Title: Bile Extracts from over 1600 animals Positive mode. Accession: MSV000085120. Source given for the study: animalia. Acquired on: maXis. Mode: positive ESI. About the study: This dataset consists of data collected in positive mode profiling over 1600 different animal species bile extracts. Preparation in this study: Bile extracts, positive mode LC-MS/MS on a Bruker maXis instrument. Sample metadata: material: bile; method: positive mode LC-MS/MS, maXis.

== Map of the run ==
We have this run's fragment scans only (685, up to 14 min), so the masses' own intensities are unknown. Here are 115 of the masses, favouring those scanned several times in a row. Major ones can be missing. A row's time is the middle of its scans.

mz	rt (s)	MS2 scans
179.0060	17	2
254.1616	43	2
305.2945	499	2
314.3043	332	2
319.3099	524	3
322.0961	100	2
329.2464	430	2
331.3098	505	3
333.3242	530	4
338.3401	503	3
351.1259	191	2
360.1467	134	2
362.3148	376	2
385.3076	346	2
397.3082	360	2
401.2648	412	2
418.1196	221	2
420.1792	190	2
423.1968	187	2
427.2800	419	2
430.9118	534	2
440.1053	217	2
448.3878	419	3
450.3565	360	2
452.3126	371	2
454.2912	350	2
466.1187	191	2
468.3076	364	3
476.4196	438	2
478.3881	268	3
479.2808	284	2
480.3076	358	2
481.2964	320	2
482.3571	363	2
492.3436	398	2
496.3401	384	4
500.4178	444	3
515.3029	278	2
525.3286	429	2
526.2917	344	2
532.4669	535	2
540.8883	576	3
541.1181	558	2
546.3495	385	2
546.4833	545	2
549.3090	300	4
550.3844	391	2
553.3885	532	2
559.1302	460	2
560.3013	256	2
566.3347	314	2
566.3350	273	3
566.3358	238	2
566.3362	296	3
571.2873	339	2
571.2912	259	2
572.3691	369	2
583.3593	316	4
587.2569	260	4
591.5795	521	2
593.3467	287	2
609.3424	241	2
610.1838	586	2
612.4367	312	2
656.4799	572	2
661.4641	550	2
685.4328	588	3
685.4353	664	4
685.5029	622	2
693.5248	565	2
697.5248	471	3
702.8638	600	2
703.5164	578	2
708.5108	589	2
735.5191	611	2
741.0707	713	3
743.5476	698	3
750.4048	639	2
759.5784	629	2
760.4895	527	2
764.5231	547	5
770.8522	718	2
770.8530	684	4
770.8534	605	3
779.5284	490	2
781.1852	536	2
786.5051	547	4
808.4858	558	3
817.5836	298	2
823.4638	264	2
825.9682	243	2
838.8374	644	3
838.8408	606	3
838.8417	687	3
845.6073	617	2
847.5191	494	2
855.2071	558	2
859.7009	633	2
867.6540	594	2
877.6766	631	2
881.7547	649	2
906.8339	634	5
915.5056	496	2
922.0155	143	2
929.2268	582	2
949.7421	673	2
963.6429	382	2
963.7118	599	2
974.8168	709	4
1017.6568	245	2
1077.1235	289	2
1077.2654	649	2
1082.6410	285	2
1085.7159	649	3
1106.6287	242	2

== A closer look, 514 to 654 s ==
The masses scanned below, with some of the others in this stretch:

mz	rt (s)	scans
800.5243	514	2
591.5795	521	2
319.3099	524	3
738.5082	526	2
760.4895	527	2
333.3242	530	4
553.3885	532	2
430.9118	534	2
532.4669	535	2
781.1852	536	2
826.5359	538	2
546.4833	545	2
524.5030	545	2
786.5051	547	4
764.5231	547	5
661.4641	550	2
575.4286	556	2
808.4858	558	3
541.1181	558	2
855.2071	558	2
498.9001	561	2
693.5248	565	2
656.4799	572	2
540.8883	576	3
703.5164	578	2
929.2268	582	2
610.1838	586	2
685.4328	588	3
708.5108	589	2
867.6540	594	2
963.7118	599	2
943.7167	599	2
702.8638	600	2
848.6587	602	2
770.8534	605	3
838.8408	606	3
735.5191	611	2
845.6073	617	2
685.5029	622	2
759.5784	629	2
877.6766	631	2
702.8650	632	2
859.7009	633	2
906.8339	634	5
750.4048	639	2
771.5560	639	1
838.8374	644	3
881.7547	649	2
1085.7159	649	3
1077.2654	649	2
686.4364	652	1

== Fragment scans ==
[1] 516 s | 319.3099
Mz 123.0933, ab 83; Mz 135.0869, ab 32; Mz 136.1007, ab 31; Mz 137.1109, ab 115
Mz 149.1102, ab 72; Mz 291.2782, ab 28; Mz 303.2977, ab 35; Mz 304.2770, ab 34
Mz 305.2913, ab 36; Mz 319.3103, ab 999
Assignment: Tentative composition C21H39N2+. A better scan would help confirm this.

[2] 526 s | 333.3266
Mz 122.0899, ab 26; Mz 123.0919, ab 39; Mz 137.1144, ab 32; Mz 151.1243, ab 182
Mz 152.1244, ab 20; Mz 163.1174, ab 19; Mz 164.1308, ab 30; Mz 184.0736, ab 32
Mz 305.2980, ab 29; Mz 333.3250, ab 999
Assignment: Tentative composition C22H41N2+. A better scan would help confirm this.

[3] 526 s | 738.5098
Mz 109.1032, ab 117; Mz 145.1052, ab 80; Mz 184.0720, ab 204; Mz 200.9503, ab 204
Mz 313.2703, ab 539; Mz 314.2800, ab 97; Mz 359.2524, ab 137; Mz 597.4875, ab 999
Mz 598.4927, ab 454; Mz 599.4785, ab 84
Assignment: Ion formula C41H73NO8P+; adduct and structure open. Likely class: Glycerophospholipids. A better scan would help confirm this.
Annotated peaks:
184.0720 C5H15NO4P+
597.4875 C39H65O4+ loss of C2H8NO4P
599.4785 C35H68O5P+ loss of C6H5NO3

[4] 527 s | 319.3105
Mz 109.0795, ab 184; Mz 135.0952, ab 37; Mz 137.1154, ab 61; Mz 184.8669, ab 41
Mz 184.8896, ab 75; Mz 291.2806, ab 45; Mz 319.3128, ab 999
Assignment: Tentative composition C21H39N2+. A better scan would help confirm this.

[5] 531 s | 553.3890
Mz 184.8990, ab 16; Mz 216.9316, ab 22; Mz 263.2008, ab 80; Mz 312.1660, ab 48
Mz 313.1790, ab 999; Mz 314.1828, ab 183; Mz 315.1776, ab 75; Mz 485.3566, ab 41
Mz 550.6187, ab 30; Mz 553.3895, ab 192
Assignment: C30H58NaO5S+; most likely C30H58O5S as [M+Na]+. No structure assigned.
Annotated peaks:
263.2008 C17H27O2+
313.1790 C15H30NaO3S+
553.3895 C30H58NaO5S+ (precursor)
Possible structures for C30H58O5S [M+Na]+ (probability):
Didodecyl 3,3'-sulphinylbispropionate, CCCCCCCCCCCCOC(=O)CC[S+]([O-])CCC(=O)OCCCCCCCCCCCC (0.37)
not listed (0.63)

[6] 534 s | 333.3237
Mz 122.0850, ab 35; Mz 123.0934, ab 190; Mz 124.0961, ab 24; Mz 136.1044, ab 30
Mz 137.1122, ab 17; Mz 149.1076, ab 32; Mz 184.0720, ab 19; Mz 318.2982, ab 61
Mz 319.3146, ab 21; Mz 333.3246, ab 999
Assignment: Ion formula C22H41N2+; adduct and structure open. A better scan would help confirm this.

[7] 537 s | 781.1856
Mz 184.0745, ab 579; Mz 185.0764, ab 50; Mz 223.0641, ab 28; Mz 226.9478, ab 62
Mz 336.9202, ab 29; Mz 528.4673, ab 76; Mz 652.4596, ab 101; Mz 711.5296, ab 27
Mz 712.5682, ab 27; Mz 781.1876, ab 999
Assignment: Reads as siloxane background ion. A better scan would help confirm this.

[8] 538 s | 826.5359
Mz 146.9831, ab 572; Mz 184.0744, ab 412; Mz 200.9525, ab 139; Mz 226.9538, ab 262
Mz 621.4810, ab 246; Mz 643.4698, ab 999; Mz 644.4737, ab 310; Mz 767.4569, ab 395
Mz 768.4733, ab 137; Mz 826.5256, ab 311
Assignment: Likely the lipid PC 40:10 (C48H76NO8P, [M+H]+).
Annotated peaks:
146.9831 C4H4O4P+
768.4733 C45H69O8P+•

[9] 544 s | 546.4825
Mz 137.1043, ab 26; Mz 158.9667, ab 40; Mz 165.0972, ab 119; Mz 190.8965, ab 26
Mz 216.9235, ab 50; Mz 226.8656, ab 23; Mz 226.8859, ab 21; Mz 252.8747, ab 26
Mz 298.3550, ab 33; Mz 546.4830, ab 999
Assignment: Tentative composition C33H65NNaO3+. A better scan would help confirm this.

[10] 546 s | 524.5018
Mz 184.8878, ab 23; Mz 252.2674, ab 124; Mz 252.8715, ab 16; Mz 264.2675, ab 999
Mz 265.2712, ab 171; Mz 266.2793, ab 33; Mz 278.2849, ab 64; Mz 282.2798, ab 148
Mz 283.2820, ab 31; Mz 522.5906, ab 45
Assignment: Level 3: Cer 18:1;O2/15:0 | C33H65NO3 | [M+H]+. Double-bond positions are not determined.
Annotated peaks:
252.2674 C17H34N+
264.2675 C18H34N+
278.2849 C19H36N+
282.2798 C18H36NO+

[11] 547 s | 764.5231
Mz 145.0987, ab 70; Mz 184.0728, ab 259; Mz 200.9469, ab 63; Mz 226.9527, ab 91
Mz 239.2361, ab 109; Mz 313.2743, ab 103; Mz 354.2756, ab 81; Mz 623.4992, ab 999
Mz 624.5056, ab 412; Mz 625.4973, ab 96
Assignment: Ion formula C43H75NO8P+; adduct and structure open.

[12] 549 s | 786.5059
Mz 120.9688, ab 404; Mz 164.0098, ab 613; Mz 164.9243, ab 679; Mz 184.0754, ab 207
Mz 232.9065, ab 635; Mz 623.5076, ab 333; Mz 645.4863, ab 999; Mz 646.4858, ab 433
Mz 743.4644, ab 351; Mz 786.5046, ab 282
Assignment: Tentative composition C43H74NNaO8P+. This ion alone may not settle the call.
Annotated peaks:
120.9688 C2H2O4P+
184.0754 C12H10NO+
646.4858 C42H64NO4+
743.4644 C41H69NaO8P+ loss of C2H5N
786.5046 C43H74NNaO8P+ (precursor)

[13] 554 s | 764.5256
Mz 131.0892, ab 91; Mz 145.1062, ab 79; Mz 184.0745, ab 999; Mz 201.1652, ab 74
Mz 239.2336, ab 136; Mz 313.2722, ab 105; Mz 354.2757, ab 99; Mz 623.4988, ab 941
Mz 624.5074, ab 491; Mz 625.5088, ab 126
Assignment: Ion formula C43H75NO8P+; adduct and structure open.

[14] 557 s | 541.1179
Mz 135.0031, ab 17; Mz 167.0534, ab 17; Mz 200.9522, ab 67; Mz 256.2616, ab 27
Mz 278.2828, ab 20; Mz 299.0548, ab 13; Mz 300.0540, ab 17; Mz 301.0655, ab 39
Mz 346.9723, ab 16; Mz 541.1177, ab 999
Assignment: Reads as siloxane background ion. A better scan would help confirm this.

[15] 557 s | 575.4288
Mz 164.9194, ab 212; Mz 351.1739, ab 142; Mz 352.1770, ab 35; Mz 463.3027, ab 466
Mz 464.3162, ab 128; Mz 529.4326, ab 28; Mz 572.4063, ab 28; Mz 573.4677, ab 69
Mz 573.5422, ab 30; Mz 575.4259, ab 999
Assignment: Tentative composition C33H60NaO6+. A better scan would help confirm this.

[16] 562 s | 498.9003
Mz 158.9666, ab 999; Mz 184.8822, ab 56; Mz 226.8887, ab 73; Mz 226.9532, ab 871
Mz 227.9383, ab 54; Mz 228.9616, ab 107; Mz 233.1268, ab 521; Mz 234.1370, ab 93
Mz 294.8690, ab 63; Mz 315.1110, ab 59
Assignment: Reads as salt cluster ion.

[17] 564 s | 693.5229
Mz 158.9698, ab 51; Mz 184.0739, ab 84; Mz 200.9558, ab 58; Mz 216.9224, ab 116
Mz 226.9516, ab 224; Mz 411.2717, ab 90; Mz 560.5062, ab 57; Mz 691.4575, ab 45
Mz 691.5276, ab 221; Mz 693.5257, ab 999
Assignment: Reads as inorganic or metal-containing ion. A better scan would help confirm this.

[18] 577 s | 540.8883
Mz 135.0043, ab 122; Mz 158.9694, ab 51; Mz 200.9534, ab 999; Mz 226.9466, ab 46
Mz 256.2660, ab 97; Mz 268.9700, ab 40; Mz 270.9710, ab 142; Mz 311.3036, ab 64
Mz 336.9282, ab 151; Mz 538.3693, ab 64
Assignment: Reads as inorganic or metal-containing ion.

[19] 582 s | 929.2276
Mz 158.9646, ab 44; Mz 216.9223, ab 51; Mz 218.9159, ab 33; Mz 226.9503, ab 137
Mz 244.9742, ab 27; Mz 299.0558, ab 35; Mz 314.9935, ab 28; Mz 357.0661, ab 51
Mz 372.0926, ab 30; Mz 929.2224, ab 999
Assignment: Reads as siloxane background ion. A better scan would help confirm this.

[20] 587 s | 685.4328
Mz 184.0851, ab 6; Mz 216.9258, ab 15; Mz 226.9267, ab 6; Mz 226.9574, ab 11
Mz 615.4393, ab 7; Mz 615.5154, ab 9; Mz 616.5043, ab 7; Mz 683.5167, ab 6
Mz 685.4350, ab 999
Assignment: Ion formula C42H63NaO4P+; adduct and structure open. This ion alone may not settle the call.

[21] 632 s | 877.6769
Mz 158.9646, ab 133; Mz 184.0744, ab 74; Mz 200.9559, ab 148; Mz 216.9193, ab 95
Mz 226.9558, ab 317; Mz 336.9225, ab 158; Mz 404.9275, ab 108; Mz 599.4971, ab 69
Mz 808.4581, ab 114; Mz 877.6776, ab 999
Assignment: Tentative composition C51H94N2O7P+. This ion alone may not settle the call.

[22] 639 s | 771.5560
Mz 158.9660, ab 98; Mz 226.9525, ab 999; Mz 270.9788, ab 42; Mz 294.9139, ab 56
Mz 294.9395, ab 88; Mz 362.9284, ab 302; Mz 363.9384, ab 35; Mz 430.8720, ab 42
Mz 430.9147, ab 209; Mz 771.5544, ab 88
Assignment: Tentative composition C42H80N2O8P+. A better scan would help confirm this. Much of the strong signal is not assigned to this ion.

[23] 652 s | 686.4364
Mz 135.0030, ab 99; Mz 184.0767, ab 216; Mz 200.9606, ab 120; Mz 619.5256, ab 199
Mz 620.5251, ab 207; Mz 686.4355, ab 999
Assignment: Tentative composition C36H65NO9P+.

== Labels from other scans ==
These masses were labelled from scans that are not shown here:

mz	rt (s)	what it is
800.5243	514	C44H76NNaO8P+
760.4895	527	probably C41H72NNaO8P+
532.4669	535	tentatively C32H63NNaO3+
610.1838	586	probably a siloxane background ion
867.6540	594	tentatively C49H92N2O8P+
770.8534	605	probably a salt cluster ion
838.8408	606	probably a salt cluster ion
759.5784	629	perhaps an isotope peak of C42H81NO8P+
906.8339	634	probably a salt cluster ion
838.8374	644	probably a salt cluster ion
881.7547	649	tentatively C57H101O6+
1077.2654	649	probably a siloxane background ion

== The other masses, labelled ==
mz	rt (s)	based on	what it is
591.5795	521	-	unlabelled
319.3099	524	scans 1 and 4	tentatively C21H39N2+
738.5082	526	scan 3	probably C41H73NO8P+
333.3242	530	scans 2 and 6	tentatively C22H41N2+
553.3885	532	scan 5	probably C30H58O5S [M+Na]+
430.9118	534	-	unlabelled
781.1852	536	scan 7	probably a siloxane background ion
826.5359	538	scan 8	likely PC 40:10, C48H76NO8P [M+H]+
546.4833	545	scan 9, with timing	probably [M+Na]+ of the molecule that gives 524.5030 (Cer 18:1;O2/15:0)
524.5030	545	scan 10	Cer 18:1;O2/15:0, C33H65NO3 [M+H]+
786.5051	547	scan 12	tentatively C43H74NNaO8P+
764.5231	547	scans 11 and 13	probably C43H75NO8P+
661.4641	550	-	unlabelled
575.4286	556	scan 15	tentatively C33H60NaO6+
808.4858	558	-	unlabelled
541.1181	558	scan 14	probably a siloxane background ion
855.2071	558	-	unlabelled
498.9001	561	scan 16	probably a salt cluster ion
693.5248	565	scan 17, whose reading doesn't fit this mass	unlabelled
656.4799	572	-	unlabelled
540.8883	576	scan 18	probably an inorganic or metal-containing ion
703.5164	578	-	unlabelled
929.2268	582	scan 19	probably a siloxane background ion
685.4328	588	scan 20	probably C42H63NaO4P+
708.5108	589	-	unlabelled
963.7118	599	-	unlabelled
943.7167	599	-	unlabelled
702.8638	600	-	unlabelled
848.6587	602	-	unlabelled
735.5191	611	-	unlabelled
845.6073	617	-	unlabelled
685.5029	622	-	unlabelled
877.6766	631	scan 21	tentatively C51H94N2O7P+
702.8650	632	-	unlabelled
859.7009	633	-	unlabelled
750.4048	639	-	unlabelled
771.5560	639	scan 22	tentatively C42H80N2O8P+ (the spectrum may be mixed)
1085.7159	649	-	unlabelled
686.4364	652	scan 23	tentatively C36H65NO9P+

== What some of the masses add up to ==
- At 545 s, 2 masses probably come from one molecule, Cer 18:1;O2/15:0 (C33H65NO3): 524.5030 [M+H]+ and 546.4833 [M+Na]+.